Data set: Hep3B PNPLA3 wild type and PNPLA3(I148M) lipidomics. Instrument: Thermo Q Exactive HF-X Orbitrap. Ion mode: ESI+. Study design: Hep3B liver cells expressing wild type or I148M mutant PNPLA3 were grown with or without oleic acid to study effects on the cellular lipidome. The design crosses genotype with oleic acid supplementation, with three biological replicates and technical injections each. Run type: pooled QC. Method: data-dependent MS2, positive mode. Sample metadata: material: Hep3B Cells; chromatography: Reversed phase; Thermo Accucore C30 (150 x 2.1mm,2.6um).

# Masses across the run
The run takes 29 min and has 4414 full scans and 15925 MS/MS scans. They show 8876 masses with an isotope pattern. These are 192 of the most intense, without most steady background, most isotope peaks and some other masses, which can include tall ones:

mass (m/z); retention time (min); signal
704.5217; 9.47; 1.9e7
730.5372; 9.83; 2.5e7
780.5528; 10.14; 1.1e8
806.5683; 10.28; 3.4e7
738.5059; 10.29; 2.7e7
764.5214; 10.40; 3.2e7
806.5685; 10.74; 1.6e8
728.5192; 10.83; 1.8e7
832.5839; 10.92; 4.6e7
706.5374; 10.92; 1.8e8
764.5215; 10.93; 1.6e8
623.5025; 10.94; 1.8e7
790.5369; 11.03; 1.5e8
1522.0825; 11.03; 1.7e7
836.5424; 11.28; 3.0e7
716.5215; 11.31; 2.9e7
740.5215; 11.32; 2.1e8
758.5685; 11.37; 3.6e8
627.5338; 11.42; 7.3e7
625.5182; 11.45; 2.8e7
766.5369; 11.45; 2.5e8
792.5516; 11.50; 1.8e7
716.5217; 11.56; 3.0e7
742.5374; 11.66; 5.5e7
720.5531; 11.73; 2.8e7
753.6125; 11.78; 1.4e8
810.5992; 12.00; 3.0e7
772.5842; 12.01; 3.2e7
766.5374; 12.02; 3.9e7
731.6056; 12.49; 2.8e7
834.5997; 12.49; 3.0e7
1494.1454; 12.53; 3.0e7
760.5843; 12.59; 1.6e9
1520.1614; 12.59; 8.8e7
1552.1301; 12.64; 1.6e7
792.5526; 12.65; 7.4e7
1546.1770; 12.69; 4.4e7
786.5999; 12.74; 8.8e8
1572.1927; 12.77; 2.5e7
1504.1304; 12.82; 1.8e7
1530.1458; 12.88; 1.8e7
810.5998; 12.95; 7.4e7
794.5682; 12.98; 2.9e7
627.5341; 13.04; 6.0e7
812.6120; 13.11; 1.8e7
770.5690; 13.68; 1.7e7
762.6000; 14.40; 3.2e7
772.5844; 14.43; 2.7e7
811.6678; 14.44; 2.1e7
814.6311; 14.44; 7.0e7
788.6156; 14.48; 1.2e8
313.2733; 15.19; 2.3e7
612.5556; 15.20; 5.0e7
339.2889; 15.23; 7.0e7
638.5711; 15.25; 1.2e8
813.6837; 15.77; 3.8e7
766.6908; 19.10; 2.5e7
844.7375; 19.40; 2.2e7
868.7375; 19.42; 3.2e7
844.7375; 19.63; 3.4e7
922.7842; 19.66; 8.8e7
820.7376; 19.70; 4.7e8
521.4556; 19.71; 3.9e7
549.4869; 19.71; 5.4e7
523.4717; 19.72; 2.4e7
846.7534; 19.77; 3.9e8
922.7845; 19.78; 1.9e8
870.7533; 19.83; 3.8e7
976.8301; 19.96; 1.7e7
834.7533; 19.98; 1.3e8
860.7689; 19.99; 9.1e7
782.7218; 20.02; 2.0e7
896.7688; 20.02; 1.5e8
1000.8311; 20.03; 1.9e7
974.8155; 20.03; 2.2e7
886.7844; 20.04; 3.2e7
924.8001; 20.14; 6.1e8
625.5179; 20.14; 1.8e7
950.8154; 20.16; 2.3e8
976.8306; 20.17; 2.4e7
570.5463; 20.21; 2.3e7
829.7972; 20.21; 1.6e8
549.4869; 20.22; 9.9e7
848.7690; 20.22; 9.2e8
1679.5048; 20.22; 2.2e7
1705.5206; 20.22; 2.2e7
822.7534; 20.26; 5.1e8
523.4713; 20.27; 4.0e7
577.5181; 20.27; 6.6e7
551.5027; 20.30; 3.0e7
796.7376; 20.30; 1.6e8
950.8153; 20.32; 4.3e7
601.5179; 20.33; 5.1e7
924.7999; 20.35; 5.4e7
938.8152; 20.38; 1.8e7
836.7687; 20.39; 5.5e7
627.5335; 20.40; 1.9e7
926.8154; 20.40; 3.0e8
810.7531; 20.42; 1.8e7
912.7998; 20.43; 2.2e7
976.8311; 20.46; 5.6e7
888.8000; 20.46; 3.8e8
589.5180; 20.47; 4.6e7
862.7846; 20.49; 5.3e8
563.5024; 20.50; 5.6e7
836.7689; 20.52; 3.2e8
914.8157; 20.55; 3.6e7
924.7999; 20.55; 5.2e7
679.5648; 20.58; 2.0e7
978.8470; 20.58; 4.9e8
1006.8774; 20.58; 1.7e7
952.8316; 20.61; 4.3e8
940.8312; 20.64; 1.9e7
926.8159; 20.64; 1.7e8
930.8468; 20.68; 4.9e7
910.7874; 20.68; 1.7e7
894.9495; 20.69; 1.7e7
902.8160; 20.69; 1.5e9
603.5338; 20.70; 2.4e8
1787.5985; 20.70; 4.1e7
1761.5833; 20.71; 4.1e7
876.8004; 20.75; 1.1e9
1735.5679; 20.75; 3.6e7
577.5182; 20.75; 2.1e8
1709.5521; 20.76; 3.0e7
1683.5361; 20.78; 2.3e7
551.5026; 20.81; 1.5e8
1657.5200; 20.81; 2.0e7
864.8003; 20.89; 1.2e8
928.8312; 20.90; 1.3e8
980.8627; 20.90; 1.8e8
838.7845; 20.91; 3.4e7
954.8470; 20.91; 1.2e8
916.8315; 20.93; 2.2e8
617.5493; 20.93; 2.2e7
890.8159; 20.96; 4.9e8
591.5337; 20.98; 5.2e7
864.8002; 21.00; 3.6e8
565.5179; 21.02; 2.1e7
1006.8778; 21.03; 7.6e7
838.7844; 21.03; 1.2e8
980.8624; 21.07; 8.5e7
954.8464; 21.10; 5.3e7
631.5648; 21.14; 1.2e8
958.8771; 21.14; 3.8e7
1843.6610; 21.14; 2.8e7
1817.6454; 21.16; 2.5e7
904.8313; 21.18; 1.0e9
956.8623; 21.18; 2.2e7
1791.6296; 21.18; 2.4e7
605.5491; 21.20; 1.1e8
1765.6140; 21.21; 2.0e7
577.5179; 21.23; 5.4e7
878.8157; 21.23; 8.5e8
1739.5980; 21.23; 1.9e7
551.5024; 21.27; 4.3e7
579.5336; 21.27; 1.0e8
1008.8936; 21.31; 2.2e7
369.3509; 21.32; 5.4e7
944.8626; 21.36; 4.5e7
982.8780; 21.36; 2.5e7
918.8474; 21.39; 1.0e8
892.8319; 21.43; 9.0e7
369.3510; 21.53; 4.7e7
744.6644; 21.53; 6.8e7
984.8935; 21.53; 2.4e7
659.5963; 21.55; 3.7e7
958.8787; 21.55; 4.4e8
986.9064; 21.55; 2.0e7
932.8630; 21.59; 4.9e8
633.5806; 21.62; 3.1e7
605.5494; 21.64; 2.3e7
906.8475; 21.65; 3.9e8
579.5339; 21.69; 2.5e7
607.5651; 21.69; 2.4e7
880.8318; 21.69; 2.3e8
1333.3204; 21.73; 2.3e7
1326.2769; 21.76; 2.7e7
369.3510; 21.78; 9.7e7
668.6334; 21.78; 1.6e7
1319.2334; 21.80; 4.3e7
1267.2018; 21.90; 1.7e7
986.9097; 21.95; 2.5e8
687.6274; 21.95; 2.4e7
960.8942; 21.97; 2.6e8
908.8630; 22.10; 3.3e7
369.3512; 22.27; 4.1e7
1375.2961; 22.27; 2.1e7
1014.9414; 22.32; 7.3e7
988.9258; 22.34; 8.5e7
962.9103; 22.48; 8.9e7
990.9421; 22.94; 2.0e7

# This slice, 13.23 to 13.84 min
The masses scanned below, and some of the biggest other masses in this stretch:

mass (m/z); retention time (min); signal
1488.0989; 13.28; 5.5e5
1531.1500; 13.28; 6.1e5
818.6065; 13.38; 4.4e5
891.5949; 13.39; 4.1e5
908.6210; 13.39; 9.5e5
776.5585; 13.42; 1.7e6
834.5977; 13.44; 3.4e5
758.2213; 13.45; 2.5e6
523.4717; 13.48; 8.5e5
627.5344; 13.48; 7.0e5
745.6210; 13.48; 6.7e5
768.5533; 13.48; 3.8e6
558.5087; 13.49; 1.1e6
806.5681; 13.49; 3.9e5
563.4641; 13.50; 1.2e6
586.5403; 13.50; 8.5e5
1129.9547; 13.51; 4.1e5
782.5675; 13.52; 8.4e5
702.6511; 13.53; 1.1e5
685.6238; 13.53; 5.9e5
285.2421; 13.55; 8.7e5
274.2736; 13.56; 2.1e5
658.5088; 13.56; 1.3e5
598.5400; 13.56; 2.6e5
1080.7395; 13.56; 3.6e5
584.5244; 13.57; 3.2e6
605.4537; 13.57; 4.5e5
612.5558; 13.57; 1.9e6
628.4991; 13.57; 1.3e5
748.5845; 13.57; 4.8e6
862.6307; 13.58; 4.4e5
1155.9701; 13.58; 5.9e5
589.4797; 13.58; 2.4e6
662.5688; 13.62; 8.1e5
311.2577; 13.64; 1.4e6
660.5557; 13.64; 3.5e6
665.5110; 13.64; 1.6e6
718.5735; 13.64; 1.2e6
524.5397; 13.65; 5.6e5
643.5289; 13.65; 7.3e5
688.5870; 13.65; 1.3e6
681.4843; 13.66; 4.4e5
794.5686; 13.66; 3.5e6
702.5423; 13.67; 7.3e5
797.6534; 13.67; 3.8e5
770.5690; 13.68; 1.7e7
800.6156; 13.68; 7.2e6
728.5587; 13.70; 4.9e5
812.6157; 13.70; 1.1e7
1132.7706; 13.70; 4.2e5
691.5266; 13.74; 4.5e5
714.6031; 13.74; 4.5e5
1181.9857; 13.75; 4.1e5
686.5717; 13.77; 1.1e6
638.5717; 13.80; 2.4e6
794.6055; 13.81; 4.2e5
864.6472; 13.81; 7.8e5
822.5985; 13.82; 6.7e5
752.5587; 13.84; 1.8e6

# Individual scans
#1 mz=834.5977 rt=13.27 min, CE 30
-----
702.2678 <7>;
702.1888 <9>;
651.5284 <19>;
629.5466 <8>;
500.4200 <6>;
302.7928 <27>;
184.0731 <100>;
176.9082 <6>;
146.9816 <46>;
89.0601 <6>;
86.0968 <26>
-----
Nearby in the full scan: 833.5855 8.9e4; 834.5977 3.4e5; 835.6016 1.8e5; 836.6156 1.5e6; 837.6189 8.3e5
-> Ion formula probably C46H86NNaO8P+. Class: Glycerophospholipids.
Assigned peaks:
  500.4200 C27H60NNaO3P+
  146.9816 C2H5NaO4P+
  86.0968 C5H12N+

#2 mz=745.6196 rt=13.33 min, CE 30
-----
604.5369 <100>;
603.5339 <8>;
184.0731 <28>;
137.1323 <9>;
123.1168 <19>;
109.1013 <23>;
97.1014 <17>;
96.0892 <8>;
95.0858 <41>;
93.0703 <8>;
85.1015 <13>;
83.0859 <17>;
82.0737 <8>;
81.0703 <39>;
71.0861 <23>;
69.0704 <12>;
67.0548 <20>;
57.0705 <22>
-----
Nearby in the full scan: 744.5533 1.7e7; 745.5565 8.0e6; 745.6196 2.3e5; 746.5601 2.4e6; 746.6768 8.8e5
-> Ion C42H86N2O6P+, likely [M+H]+ of C42H85N2O6P; structure open. The spectrum may be mixed.
Assigned peaks:
  184.0731 C5H15NO4P+
  137.1323 C10H17+
  123.1168 C9H15+
  109.1013 C8H13+
  97.1014 C7H13+
  95.0858 C7H11+
  93.0703 C7H9+
  85.1015 C6H13+
  83.0859 C6H11+
  81.0703 C6H9+
  71.0861 C5H11+
  69.0704 C5H9+
  67.0548 C5H7+
  57.0705 C4H9+

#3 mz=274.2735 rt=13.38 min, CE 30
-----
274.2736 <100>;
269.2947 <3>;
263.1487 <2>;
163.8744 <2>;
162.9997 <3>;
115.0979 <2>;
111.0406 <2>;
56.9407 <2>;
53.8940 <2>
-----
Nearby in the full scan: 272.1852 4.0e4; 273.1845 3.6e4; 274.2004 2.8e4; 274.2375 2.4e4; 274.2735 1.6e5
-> Ion formula C16H36NO2+; adduct and structure open. This scan alone may not settle the call.

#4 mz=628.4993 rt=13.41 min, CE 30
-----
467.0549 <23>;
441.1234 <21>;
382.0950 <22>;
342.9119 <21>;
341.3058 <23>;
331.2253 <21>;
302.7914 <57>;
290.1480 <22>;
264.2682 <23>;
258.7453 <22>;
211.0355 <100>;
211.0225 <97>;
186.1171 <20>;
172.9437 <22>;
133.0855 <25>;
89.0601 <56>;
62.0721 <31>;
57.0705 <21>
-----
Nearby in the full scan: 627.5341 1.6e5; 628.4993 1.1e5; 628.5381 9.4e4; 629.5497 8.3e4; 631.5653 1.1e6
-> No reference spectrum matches. No formula scored well.

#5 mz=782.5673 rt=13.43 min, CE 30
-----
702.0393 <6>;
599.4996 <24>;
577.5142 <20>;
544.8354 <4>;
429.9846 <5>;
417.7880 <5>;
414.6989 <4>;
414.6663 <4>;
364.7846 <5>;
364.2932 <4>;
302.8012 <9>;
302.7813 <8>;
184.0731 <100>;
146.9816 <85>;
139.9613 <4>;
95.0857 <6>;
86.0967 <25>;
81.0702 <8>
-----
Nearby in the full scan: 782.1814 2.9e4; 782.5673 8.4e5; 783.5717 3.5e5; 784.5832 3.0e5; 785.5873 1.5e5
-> Ion formula probably C42H82NNaO8P+. Class: Glycerophospholipids.
Assigned peaks:
  146.9816 C2H5NaO4P+
  95.0857 C7H11+
  86.0967 C5H12N+
  81.0702 C6H9+

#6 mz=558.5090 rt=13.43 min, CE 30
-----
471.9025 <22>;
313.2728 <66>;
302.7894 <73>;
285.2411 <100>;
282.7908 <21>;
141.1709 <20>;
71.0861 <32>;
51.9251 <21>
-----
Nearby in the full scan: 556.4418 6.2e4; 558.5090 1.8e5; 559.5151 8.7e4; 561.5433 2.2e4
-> Ion formula probably C33H68NO5+.

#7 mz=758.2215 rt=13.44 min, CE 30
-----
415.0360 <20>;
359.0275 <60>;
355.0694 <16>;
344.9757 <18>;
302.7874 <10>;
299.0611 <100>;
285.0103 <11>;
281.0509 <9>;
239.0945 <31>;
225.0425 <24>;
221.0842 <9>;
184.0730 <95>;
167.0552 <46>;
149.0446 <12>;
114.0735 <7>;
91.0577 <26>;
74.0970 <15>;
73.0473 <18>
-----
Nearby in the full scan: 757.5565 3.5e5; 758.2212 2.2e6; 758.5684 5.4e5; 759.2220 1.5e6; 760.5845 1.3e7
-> Likely siloxane background ion.

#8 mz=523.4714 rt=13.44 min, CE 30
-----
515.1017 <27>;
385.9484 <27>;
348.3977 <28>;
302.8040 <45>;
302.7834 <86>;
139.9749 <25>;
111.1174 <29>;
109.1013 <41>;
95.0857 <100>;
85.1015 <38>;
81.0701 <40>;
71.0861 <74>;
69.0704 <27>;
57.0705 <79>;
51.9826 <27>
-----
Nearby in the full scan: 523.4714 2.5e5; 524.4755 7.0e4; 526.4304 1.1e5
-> Ion formula probably C33H63O4+.
Assigned peaks:
  111.1174 C8H15+
  109.1013 C8H13+
  95.0857 C7H11+
  85.1015 C6H13+
  81.0701 C6H9+
  71.0861 C5H11+
  69.0704 C5H9+
  57.0705 C4H9+

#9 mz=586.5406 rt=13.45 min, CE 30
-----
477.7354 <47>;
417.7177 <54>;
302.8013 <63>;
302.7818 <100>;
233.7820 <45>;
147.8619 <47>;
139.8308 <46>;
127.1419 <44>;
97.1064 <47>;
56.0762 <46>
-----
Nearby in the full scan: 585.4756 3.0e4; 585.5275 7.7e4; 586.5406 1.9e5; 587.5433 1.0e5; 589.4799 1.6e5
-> Likely inorganic or metal-containing ion.

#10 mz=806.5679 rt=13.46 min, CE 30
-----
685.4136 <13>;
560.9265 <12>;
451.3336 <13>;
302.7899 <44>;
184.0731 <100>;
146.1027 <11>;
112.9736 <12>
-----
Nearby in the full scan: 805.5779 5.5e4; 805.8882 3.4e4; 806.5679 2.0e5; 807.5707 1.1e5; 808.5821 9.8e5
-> Ion C46H81NO8P+, likely [M+H]+ of C46H80NO8P; structure open. Class: Glycerophospholipids.
Assigned peaks:
  451.3336 C27H48O3P+
  184.0731 C5H15NO4P+

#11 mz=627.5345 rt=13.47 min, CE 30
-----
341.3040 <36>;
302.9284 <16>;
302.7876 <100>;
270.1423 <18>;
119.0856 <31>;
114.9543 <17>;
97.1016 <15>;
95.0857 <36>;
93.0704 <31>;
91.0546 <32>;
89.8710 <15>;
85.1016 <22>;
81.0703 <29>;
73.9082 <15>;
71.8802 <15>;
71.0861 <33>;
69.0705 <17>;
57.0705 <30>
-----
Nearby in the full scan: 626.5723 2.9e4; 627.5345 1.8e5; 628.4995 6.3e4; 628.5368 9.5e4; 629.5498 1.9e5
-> Ion formula probably C41H71O4+. This spectrum alone may not be enough to confirm it.
Assigned peaks:
  119.0856 C9H11+
  97.1016 C7H13+
  95.0857 C7H11+
  93.0704 C7H9+
  91.0546 C7H7+
  85.1016 C6H13+
  81.0703 C6H9+
  71.0861 C5H11+
  69.0705 C5H9+
  57.0705 C4H9+

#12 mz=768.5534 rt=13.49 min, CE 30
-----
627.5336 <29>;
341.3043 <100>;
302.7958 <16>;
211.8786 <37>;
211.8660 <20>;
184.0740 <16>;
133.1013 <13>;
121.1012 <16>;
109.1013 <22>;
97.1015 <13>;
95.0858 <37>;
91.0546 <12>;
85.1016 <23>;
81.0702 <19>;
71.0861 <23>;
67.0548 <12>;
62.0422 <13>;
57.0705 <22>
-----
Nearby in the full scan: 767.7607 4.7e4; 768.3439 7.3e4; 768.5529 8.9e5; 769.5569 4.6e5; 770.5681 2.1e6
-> Ion formula probably C43H79NO8P+. Class: Glycerophospholipids.
Assigned peaks:
  184.0740 C5H15NO4P+
  133.1013 C10H13+
  121.1012 C9H13+
  109.1013 C8H13+
  97.1015 C7H13+
  95.0858 C7H11+
  91.0546 C7H7+
  85.1016 C6H13+
  81.0702 C6H9+
  71.0861 C5H11+
  67.0548 C5H7+
  57.0705 C4H9+

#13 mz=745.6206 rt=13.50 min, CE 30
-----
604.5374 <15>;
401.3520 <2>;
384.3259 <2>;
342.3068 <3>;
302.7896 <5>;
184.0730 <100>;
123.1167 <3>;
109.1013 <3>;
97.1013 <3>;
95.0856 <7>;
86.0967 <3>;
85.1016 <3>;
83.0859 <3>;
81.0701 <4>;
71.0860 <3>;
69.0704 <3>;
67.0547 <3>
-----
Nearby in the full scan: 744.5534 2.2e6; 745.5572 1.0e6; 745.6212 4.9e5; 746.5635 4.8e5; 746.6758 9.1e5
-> Probably SM 37:1;O2, C42H85N2O6P, as [M+H]+. The spectrum may be mixed.
Assigned peaks:
  184.0730 C5H15NO4P+
  95.0856 C7H11+
  81.0701 C6H9+

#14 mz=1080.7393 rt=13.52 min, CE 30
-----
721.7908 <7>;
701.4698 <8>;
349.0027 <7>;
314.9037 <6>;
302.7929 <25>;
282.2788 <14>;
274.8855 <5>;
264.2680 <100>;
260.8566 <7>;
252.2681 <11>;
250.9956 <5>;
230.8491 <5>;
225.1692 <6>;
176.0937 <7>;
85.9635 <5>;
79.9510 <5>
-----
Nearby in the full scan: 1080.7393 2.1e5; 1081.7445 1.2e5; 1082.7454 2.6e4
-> Ion formula probably C56H106NO18+.

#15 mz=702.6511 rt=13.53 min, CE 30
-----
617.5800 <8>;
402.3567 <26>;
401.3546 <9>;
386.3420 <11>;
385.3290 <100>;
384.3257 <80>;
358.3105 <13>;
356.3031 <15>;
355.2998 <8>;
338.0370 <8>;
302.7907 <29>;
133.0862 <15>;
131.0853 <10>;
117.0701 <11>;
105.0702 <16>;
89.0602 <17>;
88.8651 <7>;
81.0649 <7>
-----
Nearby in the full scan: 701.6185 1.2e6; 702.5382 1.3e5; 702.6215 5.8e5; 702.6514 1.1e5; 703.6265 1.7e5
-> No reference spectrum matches. No formula scored well. The spectrum may be mixed.

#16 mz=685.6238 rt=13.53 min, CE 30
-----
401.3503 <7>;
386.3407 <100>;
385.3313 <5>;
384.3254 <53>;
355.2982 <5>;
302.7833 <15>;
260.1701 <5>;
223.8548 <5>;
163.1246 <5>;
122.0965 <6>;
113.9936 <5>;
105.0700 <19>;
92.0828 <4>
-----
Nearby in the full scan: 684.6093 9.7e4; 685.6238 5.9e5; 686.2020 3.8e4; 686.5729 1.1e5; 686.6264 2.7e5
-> Ion formula probably C44H81N2O3+.

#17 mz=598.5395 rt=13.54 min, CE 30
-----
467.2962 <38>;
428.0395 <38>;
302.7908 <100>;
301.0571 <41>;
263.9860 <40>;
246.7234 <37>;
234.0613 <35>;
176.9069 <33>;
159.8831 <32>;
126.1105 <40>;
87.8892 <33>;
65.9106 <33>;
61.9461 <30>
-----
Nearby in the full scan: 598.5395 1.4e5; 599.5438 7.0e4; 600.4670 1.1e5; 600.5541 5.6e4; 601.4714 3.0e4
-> Likely inorganic or metal-containing ion.

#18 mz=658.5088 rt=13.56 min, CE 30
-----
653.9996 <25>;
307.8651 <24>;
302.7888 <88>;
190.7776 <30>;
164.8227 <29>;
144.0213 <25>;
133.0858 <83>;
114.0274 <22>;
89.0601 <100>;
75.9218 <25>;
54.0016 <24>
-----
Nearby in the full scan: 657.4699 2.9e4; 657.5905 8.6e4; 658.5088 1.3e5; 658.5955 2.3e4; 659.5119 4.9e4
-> Ion formula probably C33H72NO11+. Some main peaks are unassigned, so the spectrum may be mixed.

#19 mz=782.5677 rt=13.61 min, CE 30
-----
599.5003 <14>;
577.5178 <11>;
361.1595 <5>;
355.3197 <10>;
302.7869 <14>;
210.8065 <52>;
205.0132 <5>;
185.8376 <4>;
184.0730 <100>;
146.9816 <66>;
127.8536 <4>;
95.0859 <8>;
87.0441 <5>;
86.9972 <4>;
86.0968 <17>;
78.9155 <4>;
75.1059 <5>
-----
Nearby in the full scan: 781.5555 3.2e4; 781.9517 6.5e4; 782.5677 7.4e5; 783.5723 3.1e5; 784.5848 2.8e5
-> Ion formula probably C42H82NNaO8P+. Class: Glycerophospholipids.
Assigned peaks:
  577.5178 C35H70NaO4+
  146.9816 C2H5NaO4P+
  95.0859 C7H11+
  87.0441 C4H7O2+
  86.0968 C5H12N+

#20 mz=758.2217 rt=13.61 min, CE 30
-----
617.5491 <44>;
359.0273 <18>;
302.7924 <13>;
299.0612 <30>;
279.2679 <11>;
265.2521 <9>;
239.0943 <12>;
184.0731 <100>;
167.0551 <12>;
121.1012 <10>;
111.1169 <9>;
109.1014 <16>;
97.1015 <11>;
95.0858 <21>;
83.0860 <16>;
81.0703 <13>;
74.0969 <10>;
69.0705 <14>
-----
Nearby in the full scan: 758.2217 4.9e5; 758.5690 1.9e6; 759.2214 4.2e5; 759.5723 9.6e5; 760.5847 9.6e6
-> Likely siloxane background ion. This scan alone may not settle the call. The spectrum may be mixed.

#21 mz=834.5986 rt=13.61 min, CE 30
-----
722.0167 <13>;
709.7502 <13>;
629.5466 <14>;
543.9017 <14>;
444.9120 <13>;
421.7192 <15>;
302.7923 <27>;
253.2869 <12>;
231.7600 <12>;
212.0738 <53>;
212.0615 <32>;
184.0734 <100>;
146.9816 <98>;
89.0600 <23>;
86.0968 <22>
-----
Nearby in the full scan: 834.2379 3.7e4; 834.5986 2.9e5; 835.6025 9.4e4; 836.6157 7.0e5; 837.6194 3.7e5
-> Ion formula C46H86NNaO8P+; adduct and structure open. Class: Glycerophospholipids. Another ion of the same compound would help confirm this.
Assigned peaks:
  146.9816 C2H5NaO4P+
  86.0968 C5H12N+

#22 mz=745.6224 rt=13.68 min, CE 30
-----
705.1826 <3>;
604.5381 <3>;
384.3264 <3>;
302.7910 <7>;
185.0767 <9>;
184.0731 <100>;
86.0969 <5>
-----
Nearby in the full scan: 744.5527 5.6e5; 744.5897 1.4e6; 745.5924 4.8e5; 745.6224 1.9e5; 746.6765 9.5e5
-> Probably SM 37:1;O2, C42H85N2O6P, as [M+H]+. The spectrum may be mixed.
Assigned peaks:
  184.0731 C5H15NO4P+
  86.0969 C5H12N+

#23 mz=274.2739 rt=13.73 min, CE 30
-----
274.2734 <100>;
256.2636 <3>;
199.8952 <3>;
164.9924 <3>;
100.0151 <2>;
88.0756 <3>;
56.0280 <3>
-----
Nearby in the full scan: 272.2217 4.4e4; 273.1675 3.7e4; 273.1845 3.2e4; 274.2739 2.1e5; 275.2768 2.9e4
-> Ion formula C16H36NO2+; adduct and structure open.

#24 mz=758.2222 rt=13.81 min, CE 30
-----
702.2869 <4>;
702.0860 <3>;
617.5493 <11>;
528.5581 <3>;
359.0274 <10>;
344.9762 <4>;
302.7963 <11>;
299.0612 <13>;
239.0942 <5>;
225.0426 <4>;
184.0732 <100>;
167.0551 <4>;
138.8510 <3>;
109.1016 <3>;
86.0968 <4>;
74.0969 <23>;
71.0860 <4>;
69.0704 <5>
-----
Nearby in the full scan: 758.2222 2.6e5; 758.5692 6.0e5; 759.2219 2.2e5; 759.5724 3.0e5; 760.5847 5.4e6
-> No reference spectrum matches. No formula scored well. The spectrum may be mixed.

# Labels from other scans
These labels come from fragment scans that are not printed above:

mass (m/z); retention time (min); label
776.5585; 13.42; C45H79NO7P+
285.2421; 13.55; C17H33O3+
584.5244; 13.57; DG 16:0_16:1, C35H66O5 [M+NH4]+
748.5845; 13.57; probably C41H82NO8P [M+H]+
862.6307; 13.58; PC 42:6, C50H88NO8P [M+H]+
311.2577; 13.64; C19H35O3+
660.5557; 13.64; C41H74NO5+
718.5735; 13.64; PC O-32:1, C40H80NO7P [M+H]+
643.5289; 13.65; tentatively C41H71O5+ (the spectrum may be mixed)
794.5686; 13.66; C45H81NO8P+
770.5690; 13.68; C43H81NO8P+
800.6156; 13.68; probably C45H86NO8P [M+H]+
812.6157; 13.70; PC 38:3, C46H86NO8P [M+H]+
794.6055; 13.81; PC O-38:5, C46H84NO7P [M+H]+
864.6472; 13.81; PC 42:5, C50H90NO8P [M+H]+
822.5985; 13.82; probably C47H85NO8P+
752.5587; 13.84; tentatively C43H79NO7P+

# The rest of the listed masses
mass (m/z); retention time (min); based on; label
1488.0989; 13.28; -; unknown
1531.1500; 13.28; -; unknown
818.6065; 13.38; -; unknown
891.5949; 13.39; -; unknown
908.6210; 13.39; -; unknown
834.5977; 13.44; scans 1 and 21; tentatively C46H86NNaO8P+
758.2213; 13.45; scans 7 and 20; probably a siloxane background ion
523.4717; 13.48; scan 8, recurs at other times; tentatively C33H63O4+ (perhaps background, or a peak's tail)
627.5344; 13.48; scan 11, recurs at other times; tentatively C41H71O4+ (perhaps background, or a peak's tail)
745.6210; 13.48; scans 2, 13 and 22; likely SM 37:1;O2, C42H85N2O6P [M+H]+ (the spectrum may be mixed)
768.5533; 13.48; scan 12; tentatively C43H79NO8P+
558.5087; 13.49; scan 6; tentatively C33H68NO5+
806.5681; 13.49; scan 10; probably C46H80NO8P [M+H]+
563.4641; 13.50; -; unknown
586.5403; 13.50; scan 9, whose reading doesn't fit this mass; unknown
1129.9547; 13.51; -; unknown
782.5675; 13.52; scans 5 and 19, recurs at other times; tentatively C42H82NNaO8P+ (perhaps background, or a peak's tail)
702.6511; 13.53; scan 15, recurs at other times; unknown (perhaps background, or a peak's tail)
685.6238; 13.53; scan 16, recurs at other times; tentatively C44H81N2O3+ (perhaps background, or a peak's tail)
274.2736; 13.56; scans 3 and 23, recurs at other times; probably C16H36NO2+ (perhaps background, or a peak's tail)
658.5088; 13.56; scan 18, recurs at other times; tentatively C33H72NO11+ (the spectrum may be mixed) (perhaps background, or a peak's tail)
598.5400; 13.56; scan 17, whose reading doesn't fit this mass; unknown
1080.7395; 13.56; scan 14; tentatively C56H106NO18+
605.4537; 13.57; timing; probably [M+K]+ of the molecule that gives 584.5244 (DG 16:0_16:1)
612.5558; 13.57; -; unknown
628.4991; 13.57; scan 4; unknown
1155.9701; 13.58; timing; probably [2M+Na]+ of the molecule that gives 584.5244 (DG 16:0_16:1)
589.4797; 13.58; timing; probably [M+Na]+ of the molecule that gives 584.5244 (DG 16:0_16:1)
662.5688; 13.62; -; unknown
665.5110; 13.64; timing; probably [M+Na]+ of the molecule that gives 660.5557 (C41H70O5)
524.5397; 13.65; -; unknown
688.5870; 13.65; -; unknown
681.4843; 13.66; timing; probably [M+K]+ of the molecule that gives 660.5557 (C41H70O5)
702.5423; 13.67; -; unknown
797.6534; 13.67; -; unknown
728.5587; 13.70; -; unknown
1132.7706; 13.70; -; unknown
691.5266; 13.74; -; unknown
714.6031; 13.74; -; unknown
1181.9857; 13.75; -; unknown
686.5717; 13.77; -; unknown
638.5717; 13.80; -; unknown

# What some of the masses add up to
- At 13.57 min, 4 masses probably come from one molecule, DG 16:0_16:1 (C35H66O5): 584.5244 [M+NH4]+, 589.4797 [M+Na]+, 605.4537 [M+K]+ and 1155.9701 [2M+Na]+.
- At 13.64 min, 3 masses probably come from one molecule, C41H70O5: 660.5557 [M+NH4]+, 665.5110 [M+Na]+ and 681.4843 [M+K]+.